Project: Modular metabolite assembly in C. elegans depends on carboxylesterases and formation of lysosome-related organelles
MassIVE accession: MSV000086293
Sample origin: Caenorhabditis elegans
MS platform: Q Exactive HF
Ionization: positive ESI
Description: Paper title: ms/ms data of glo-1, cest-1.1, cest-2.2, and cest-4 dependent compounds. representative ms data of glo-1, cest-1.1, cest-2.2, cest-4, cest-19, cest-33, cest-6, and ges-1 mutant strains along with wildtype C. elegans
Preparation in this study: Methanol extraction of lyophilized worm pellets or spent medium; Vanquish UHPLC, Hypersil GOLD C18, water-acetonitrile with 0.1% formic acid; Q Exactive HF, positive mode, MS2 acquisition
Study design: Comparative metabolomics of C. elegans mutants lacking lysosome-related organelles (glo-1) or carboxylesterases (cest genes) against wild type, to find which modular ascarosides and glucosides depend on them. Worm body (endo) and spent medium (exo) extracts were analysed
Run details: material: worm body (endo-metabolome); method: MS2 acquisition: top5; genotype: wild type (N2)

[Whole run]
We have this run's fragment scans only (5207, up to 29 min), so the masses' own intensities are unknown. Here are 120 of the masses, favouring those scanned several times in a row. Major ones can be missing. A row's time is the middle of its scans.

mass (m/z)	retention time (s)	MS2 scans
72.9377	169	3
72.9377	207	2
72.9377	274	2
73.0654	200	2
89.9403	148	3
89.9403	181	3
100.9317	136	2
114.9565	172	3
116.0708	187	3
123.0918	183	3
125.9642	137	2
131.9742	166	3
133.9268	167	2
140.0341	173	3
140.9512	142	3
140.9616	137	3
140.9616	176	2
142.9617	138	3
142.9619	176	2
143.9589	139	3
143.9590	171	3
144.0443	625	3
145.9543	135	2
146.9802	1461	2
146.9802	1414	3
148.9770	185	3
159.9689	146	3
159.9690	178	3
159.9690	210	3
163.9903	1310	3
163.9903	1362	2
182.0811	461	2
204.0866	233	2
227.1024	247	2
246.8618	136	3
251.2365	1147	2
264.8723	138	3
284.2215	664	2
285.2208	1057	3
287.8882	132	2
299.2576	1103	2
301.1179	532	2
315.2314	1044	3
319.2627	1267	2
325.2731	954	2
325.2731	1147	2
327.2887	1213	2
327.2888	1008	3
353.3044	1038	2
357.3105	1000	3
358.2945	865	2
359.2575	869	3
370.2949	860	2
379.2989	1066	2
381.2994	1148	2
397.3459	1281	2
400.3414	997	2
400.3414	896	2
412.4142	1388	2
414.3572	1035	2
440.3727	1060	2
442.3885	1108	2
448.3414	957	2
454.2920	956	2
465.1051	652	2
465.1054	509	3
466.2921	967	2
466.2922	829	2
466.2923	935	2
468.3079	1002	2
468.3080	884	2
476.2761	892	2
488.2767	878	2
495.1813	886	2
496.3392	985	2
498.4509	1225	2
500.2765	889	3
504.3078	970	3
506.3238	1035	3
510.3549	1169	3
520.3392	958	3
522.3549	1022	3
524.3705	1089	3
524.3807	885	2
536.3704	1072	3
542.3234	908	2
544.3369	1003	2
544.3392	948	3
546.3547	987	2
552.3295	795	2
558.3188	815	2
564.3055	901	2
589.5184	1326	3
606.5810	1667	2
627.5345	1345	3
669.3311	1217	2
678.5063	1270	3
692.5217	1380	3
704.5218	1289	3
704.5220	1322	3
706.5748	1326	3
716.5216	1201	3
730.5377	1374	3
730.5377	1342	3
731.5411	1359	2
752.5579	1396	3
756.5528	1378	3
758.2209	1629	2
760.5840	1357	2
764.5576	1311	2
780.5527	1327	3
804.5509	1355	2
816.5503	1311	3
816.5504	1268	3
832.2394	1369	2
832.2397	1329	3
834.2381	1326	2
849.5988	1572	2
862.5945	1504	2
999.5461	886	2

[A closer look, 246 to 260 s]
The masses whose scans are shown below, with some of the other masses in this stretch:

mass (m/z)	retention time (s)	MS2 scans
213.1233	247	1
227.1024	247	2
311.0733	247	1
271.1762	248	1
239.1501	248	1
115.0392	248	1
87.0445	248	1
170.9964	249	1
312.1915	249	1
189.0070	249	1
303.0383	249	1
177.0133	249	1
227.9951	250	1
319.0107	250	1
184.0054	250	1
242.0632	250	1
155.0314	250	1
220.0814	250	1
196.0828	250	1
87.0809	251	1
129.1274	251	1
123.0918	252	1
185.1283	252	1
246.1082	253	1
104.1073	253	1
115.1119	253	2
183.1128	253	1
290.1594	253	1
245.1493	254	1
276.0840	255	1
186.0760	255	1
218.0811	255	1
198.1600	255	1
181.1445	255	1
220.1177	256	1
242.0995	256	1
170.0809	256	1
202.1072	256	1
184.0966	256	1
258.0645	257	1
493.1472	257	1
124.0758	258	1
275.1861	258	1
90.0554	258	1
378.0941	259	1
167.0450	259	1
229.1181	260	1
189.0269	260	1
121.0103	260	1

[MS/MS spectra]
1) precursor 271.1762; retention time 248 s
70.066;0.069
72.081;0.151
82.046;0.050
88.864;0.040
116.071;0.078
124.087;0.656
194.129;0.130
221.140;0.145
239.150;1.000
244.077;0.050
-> C12H23N4O3+; most likely C12H22N4O3 as [M+H]+. No structure assigned. (p = 0.80).
Fragment ions:
  m/z 194.129 C10H16N3O+ loss of C2H7NO2
  m/z 124.087 C6H10N3+ loss of C6H13NO3
  m/z 116.071 C5H10NO2+ loss of C7H13N3O
  m/z 72.081 C4H10N+ loss of C8H13N3O3
  m/z 70.066 C4H8N+

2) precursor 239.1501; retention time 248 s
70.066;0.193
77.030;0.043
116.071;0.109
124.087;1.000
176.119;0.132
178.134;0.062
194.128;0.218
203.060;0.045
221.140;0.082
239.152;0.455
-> Composition C11H19N4O2+; not identified further. (p = 0.99).
Fragment ions:
  m/z 239.152 precursor
  m/z 178.134 C10H16N3+ loss of CH3NO2
  m/z 176.119 C10H14N3+ loss of CH5NO2
  m/z 124.087 C6H10N3+ loss of C5H9NO2
  m/z 116.071 C5H10NO2+ loss of C6H9N3
  m/z 70.066 C4H8N+ loss of C7H11N3O2

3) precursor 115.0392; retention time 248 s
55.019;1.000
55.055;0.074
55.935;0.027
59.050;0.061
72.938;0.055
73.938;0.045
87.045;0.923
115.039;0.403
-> Composition C5H7O3+; not identified further. (p = 1.00).
Chance of each structure for C5H8O4 [M+H-H2O]+:
  18% Glutaric acid, O=C(O)CCCC(=O)O
  5% 4-Methoxy-4-oxobutanoic acid, COC(=O)CCC(=O)O
  77% something else
Fragment ions:
  m/z 115.039 precursor
  m/z 87.045 C4H7O2+ loss of CO
  m/z 59.050 C3H7O+ loss of C2O2
  m/z 55.019 C3H3O+ loss of C2H4O2

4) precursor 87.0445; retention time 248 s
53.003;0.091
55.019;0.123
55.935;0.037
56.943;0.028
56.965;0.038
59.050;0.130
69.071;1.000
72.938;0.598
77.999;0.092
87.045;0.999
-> Mass differences fit CO to 59.050, CH4O to 55.019.

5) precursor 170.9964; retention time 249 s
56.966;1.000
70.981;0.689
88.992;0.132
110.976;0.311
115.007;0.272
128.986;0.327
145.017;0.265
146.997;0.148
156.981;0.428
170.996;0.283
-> Likely calcium adduct ion: CaC5H7O4+. (p = 0.86)

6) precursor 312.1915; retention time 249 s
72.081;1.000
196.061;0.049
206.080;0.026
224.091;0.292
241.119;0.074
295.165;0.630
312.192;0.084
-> C15H26N3O4+; most likely C15H25N3O4 as [M+H]+. No structure assigned. (p = 0.78).
Fragment ions:
  m/z 312.192 precursor
  m/z 241.119 C11H17N2O4+ loss of C4H9N
  m/z 196.061 C9H10NO4+ loss of C6H16N2
  m/z 72.081 C4H10N+

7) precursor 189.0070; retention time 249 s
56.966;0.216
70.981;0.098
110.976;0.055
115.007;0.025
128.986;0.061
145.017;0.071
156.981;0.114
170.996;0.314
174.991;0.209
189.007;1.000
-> Likely calcium adduct ion: CaC5H9O5+. (p = 0.89)

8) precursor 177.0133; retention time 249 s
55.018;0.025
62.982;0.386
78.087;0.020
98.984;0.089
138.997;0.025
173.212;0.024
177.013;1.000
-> Reads as inorganic or metal-containing ion. (p = 0.65)

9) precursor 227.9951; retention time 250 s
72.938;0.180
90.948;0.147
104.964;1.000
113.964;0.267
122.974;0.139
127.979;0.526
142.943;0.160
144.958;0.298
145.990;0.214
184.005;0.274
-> Reads as inorganic or metal-containing ion. (p = 0.80)

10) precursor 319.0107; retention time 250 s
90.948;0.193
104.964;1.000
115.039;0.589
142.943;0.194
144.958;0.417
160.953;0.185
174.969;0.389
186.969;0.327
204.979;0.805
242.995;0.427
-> Reads as inorganic or metal-containing ion. (p = 0.80)

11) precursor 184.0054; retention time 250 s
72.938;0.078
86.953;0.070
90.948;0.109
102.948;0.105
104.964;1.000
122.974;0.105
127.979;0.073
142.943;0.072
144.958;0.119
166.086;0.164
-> Reads as inorganic or metal-containing ion. (p = 0.80)

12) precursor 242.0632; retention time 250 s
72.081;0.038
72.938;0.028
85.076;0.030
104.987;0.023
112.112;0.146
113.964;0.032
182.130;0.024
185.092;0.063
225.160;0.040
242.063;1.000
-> Composition C8H13NNaO6+; not identified further. Another ion of the same compound would help confirm this.

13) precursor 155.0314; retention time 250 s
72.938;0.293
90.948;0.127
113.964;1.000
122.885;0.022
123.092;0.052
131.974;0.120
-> Reads as inorganic or metal-containing ion. (p = 0.80)

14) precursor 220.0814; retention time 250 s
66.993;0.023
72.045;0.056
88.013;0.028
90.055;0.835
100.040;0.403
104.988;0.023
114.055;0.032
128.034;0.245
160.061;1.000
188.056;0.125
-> C8H14NO6+; most likely C8H13NO6 as [M+H]+. No structure assigned. (p = 0.94).
Fragment ions:
  m/z 188.056 C7H10NO5+ loss of CH4O
  m/z 160.061 C6H10NO4+ loss of C2H4O2
  m/z 128.034 C5H6NO3+ loss of C3H8O3
  m/z 100.040 C4H6NO2+ loss of C4H8O4
  m/z 90.055 C3H8NO2+ loss of C5H6O4
  m/z 72.045 C3H6NO+ loss of C5H8O5

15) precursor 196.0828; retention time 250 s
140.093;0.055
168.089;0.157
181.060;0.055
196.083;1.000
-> C7H10N5O2+; most likely C7H9N5O2 as [M+H]+. No structure assigned. (p = 0.89).
Chance of each structure for C7H9N5O2 [M+H]+:
  35% Cn1c(=O)[nH]c(=N)c2[nH]c(=O)n(C)c21
  14% Cn1c(=O)[nH]c2c([nH]c(=O)n2C)c1=N
  9% 2-(methylamino)-3,5,7,8-tetrahydropteridine-4,6-dione, CNc1nc2c(c(=O)[nH]1)NC(=O)CN2
  42% something else
Fragment ions:
  m/z 196.083 precursor
  m/z 181.060 C6H7N5O2+•
  m/z 168.089 C6H10N5O+ loss of CO
  m/z 140.093 C5H10N5+ loss of C2O2

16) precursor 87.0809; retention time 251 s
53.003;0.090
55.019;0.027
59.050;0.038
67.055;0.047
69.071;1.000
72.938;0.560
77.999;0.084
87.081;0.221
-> Composition C5H11O+; not identified further. (p = 0.92).
Chance of each structure for C5H10O [M+H]+:
  18% Cyclopentanol, OC1CCCC1
  5% 2-methyl-3-buten-2-ol, C=CC(C)(C)O
  5% 2-Methyltetrahydrofuran, CC1CCCO1
  3% 3-Methyl-3-buten-2-ol, (R)-, C=C(C)C(C)O
  69% something else
Fragment ions:
  m/z 87.081 precursor
  m/z 69.071 C5H9+ loss of H2O

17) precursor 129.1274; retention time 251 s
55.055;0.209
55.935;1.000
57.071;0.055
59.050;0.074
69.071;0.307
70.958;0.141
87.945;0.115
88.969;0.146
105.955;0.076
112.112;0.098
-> C8H17O+; most likely C8H16O as [M+H]+. No structure assigned.

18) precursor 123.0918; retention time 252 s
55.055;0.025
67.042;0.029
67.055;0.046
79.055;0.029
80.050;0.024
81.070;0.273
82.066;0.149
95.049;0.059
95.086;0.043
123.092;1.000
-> Composition C7H11N2+; not identified further. (p = 1.00).
Fragment ions:
  m/z 123.092 precursor
  m/z 82.066 C5H8N+ loss of C2H3N
  m/z 81.070 C6H9+ loss of CH2N2
  m/z 80.050 C5H6N+ loss of C2H5N
  m/z 79.055 C6H7+ loss of CH4N2
  m/z 67.055 C5H7+ loss of C2H4N2
  m/z 55.055 C4H7+ loss of C3H4N2

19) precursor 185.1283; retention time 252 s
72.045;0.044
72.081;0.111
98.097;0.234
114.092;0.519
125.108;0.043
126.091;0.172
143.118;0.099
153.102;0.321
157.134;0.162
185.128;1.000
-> Composition C9H17N2O2+; not identified further. (p = 0.99).
Fragment ions:
  m/z 185.128 precursor
  m/z 157.134 C8H17N2O+ loss of CO
  m/z 153.102 C8H13N2O+ loss of CH4O
  m/z 143.118 C7H15N2O+ loss of C2H2O
  m/z 126.091 C7H12NO+ loss of C2H5NO
  m/z 125.108 C7H13N2+ loss of C2H4O2
  m/z 114.092 C6H12NO+ loss of C3H5NO
  m/z 98.097 C6H12N+ loss of C3H5NO2
  m/z 72.081 C4H10N+ loss of C5H7NO2
  m/z 72.045 C3H6NO+ loss of C6H11NO

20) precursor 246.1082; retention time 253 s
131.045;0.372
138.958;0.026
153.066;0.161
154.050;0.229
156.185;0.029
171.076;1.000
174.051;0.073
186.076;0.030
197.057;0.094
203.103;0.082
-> C9H16N3O5+; most likely C9H15N3O5 as [M+H]+. No structure assigned. (p = 0.78).
Chance of each structure for C9H15N3O5 [M+H]+:
  26% dimethyl (3Z)-3-(carbamoylhydrazinylidene)hexanedioate, COC(=O)CCC(CC(=O)OC)=NNC(N)=O
  74% something else
Fragment ions:
  m/z 203.103 C8H15N2O4+ loss of HNCO
  m/z 197.057 C8H9N2O4+
  m/z 174.051 C5H8N3O4+ loss of C4H8O
  m/z 171.076 C7H11N2O3+ loss of C2H5NO2
  m/z 154.050 C7H8NO3+ loss of C2H8N2O2
  m/z 153.066 C7H9N2O2+ loss of C2H7NO3
  m/z 131.045 C4H7N2O3+ loss of C5H9NO2

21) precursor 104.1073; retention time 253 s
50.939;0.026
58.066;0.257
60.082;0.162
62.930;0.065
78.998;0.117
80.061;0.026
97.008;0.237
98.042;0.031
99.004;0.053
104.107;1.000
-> [M]+ of C5H14NO; best candidate, uncertain: Choline, C[N+](C)(C)CCO.

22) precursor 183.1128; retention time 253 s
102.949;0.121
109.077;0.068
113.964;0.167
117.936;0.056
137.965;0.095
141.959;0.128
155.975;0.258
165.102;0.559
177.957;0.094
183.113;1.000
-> Ion formula probably C9H15N2O2+. Another ion of the same compound would help confirm this.

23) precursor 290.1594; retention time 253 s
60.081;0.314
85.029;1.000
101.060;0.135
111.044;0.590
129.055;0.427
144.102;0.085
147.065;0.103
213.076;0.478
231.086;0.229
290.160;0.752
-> CAR 6:1;O2, C13H23NO6, [M+H]+ (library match). Only the carbons, unsaturation and extra oxygens of the chain are known.
Fragment ions:
  m/z 290.160 precursor
  m/z 231.086 C10H15O6+ loss of C3H9N
  m/z 213.076 C10H13O5+
  m/z 144.102 C7H14NO2+ loss of C6H10O4
  m/z 129.055 C6H9O3+ loss of C7H15NO3
  m/z 111.044 C6H7O2+ loss of C7H17NO4
  m/z 101.060 C5H9O2+ loss of C8H15NO4
  m/z 85.029 C4H5O2+
  m/z 60.081 C3H10N+

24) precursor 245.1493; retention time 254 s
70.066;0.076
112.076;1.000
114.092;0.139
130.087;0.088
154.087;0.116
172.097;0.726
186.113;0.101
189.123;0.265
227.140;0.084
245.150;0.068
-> C11H21N2O4+; most likely C11H20N2O4 as [M+H]+. No structure assigned. (p = 0.77). Class: Carboxylic acids and derivatives.
Fragment ions:
  m/z 245.150 precursor
  m/z 227.140 C11H19N2O3+ loss of H2O
  m/z 189.123 C8H17N2O3+ loss of C3H4O
  m/z 186.113 C9H16NO3+ loss of C2H5NO
  m/z 172.097 C8H14NO3+ loss of C3H7NO
  m/z 154.087 C8H12NO2+ loss of C3H9NO2
  m/z 130.087 C6H12NO2+ loss of C5H9NO2
  m/z 114.092 C6H12NO+ loss of C5H9NO3
  m/z 112.076 C6H10NO+ loss of C5H11NO3
  m/z 70.066 C4H8N+ loss of C7H13NO4

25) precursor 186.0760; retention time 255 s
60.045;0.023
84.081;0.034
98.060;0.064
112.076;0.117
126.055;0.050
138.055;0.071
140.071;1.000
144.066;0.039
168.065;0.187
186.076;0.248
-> Composition C8H12NO4+; not identified further. (p = 1.00).
Fragment ions:
  m/z 186.076 precursor
  m/z 168.065 C8H10NO3+ loss of H2O
  m/z 140.071 C7H10NO2+ loss of CH2O2
  m/z 138.055 C7H8NO2+ loss of CH4O2
  m/z 126.055 C6H8NO2+ loss of C2H4O2
  m/z 112.076 C6H10NO+ loss of C2H2O3
  m/z 98.060 C5H8NO+ loss of C3H4O3

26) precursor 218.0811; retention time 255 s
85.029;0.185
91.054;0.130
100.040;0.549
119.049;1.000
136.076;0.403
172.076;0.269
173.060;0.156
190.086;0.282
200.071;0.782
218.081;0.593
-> Composition C12H12NO3+; not identified further. (p = 1.00).
Fragment ions:
  m/z 218.081 precursor
  m/z 200.071 C12H10NO2+ loss of H2O
  m/z 190.086 C11H12NO2+ loss of CO
  m/z 173.060 C11H9O2+ loss of CH3NO
  m/z 172.076 C11H10NO+ loss of CH2O2
  m/z 136.076 C8H10NO+ loss of C4H2O2
  m/z 119.049 C8H7O+ loss of C4H5NO2
  m/z 100.040 C4H6NO2+ loss of C8H6O
  m/z 91.054 C7H7+ loss of C5H5NO3
  m/z 85.029 C4H5O2+ loss of C8H7NO

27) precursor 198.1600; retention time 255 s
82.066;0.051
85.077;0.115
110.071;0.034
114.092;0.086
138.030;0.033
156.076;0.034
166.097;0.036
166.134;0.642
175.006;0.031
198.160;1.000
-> Ion formula probably C10H20N3O+. (p = 0.73).
Fragment ions:
  m/z 198.160 precursor
  m/z 166.134 C9H16N3+ loss of CH4O
  m/z 114.092 C6H12NO+ loss of C4H8N2
  m/z 110.071 C5H8N3+ loss of C5H12O
  m/z 85.077 C4H9N2+ loss of C6H11NO
  m/z 82.066 C5H8N+ loss of C5H12N2O

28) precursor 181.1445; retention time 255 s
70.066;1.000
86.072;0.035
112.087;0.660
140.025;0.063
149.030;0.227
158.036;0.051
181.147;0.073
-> C9H17N4+; most likely C9H16N4 as [M+H]+. No structure assigned. (p = 0.96).
Fragment ions:
  m/z 181.147 precursor
  m/z 112.087 C5H10N3+ loss of C4H7N
  m/z 70.066 C4H8N+ loss of C5H9N3

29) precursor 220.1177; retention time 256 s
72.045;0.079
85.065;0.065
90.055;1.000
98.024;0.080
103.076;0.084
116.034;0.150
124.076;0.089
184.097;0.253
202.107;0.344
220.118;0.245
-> C9H18NO5+; most likely C9H17NO5 as [M+H]+. No structure assigned. (p = 1.00).
Chance of each structure for C9H17NO5 [M+H]+:
  43% pantothenic acid, CC(C)(CO)C(O)C(=O)NCCC(=O)O
  57% something else
Fragment ions:
  m/z 220.118 precursor
  m/z 202.107 C9H16NO4+ loss of H2O
  m/z 184.097 C9H14NO3+ loss of 2 H2O
  m/z 124.076 C7H10NO+
  m/z 116.034 C4H6NO3+ loss of C5H12O2
  m/z 103.076 C5H11O2+ loss of C4H7NO3
  m/z 98.024 C4H4NO2+
  m/z 90.055 C3H8NO2+ loss of C6H10O3
  m/z 85.065 C5H9O+ loss of C4H9NO4
  m/z 72.045 C3H6NO+ loss of C6H12O4

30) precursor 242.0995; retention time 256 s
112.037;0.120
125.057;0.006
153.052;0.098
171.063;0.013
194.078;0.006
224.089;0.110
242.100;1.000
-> Comes out with scan 29, and the two masses fit one molecule, C9H17NO5, as [M+H]+ there and [M+Na]+ here. C9H17NO5, seen as [M+Na]+. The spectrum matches pantothenic acid, CC(C)(CO)C(O)C(=O)NCCC(=O)O (MSI level 2).
Fragment ions:
  m/z 242.100 precursor
  m/z 224.089 C9H15NNaO4+ loss of H2O
  m/z 171.063 C6H12NaO4+ loss of C3H5NO
  m/z 153.052 C6H10NaO3+ loss of C3H7NO2
  m/z 112.037 C3H7NNaO2+ loss of C6H10O3

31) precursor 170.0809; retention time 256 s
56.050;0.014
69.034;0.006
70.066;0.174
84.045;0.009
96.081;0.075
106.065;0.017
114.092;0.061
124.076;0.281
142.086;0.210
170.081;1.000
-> Composition C8H12NO3+; not identified further. (p = 1.00).
Chance of each structure for C8H11NO3 [M+H]+:
  13% CC1OC(=O)C2CCCN2C1=O
  87% something else
Fragment ions:
  m/z 170.081 precursor
  m/z 142.086 C7H12NO2+ loss of CO
  m/z 124.076 C7H10NO+ loss of CH2O2
  m/z 114.092 C6H12NO+ loss of C2O2
  m/z 106.065 C7H8N+ loss of CH2O2 + H2O
  m/z 96.081 C6H10N+ loss of C2H2O3
  m/z 70.066 C4H8N+ loss of C4H4O3
  m/z 56.050 C3H6N+ loss of C5H6O3

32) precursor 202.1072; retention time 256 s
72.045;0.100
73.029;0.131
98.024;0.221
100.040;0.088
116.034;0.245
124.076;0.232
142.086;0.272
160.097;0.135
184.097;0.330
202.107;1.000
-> Elutes with scan 29, and the two masses fit one molecule, C9H17NO5, as [M+H]+ there and [M+H-H2O]+ here. The ion is then C9H16NO4+.
Fragment ions:
  m/z 202.107 precursor
  m/z 184.097 C9H14NO3+ loss of H2O
  m/z 160.097 C7H14NO3+ loss of C2H2O
  m/z 142.086 C7H12NO2+ loss of C2H4O2
  m/z 124.076 C7H10NO+ loss of C2H6O3
  m/z 116.034 C4H6NO3+ loss of C5H10O
  m/z 100.040 C4H6NO2+ loss of C5H10O2
  m/z 98.024 C4H4NO2+ loss of C5H12O2
  m/z 73.029 C3H5O2+ loss of C6H11NO2
  m/z 72.045 C3H6NO+ loss of C6H10O3

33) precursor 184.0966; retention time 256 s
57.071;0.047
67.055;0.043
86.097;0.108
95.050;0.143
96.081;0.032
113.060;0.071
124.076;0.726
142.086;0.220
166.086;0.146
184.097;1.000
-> Comes out with scan 29, and together they fit one molecule, C9H17NO5, as [M+H]+ there and [M+H-2H2O]+ here. That would make the ion C9H14NO3+.
Fragment ions:
  m/z 184.097 precursor
  m/z 166.086 C9H12NO2+ loss of H2O
  m/z 142.086 C7H12NO2+ loss of C2H2O
  m/z 124.076 C7H10NO+ loss of C2H4O2
  m/z 113.060 C6H9O2+ loss of C3H5NO
  m/z 96.081 C6H10N+ loss of C3H4O3
  m/z 95.050 C6H7O+ loss of C3H7NO2
  m/z 86.097 C5H12N+ loss of C4H2O3
  m/z 67.055 C5H7+ loss of C4H7NO3
  m/z 57.071 C4H9+ loss of C5H5NO3

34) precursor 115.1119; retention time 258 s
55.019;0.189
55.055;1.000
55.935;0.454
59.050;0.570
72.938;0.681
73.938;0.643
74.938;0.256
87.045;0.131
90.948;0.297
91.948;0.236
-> C7H15O+; most likely C7H14O as [M+H]+. No structure assigned. Some main peaks are unassigned, so the spectrum may be mixed.

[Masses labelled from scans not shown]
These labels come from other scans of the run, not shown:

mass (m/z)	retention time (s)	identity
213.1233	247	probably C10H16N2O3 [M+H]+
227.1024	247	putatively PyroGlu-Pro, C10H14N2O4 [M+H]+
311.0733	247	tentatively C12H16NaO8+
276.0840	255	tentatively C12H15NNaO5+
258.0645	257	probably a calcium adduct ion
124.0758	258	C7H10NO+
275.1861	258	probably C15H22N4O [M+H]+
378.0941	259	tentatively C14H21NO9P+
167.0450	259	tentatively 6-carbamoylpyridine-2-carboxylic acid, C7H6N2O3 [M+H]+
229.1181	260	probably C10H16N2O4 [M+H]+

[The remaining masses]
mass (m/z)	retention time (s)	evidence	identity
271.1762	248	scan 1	probably C12H22N4O3 [M+H]+
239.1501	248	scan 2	C11H19N4O2+
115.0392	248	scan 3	C5H7O3+
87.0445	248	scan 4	unlabelled
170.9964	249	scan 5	probably a calcium adduct ion
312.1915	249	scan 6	probably C15H25N3O4 [M+H]+
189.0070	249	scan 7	probably a calcium adduct ion
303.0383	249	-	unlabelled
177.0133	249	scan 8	probably an inorganic or metal-containing ion
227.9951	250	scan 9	probably an inorganic or metal-containing ion
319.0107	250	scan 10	probably an inorganic or metal-containing ion
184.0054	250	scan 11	probably an inorganic or metal-containing ion
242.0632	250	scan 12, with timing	probably [M+Na]+ of the molecule that gives 220.0814 (C8H13NO6)
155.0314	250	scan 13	probably an inorganic or metal-containing ion
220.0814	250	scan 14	probably C8H13NO6 [M+H]+
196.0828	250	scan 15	probably C7H9N5O2 [M+H]+
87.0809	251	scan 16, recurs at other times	C5H11O+ (perhaps background, or a peak's tail)
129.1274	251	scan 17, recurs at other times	probably C8H16O [M+H]+ (perhaps background, or a peak's tail)
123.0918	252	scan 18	C7H11N2+
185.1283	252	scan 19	C9H17N2O2+
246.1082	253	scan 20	probably C9H15N3O5 [M+H]+
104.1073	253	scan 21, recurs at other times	tentatively Choline, C5H14NO [M]+ (perhaps background, or a peak's tail)
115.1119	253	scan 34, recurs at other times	probably C7H14O [M+H]+ (the spectrum may be mixed) (perhaps background, or a peak's tail)
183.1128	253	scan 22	tentatively C9H15N2O2+
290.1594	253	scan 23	putatively CAR 6:1;O2, C13H23NO6 [M+H]+
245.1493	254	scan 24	probably C11H20N2O4 [M+H]+
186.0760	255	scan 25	C8H12NO4+
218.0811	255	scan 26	C12H12NO3+
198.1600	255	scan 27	tentatively C10H20N3O+
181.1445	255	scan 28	probably C9H16N4 [M+H]+
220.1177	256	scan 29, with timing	probably [M+H]+ of the molecule that gives 242.0995 (putatively pantothenic acid)
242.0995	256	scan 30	putatively pantothenic acid, C9H17NO5 [M+Na]+
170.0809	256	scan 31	C8H12NO3+
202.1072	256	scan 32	C9H16NO4+
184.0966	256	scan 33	C9H14NO3+
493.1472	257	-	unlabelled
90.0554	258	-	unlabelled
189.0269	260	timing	probably [M+Na]+ of the molecule that gives 167.0450 (tentatively 6-carbamoylpyridine-2-carboxylic acid)
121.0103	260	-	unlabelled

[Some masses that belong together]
- At 250 s, 2 masses probably come from one molecule, C8H13NO6: 220.0814 [M+H]+ and 242.0632 [M+Na]+.
- At 256 s, 2 masses probably come from one molecule, putatively pantothenic acid (C9H17NO5): 242.0995 [M+Na]+ and 220.1177 [M+H]+.
- At 259 s, 2 masses probably come from one molecule, tentatively 6-carbamoylpyridine-2-carboxylic acid (C7H6N2O3): 167.0450 [M+H]+ and 189.0269 [M+Na]+.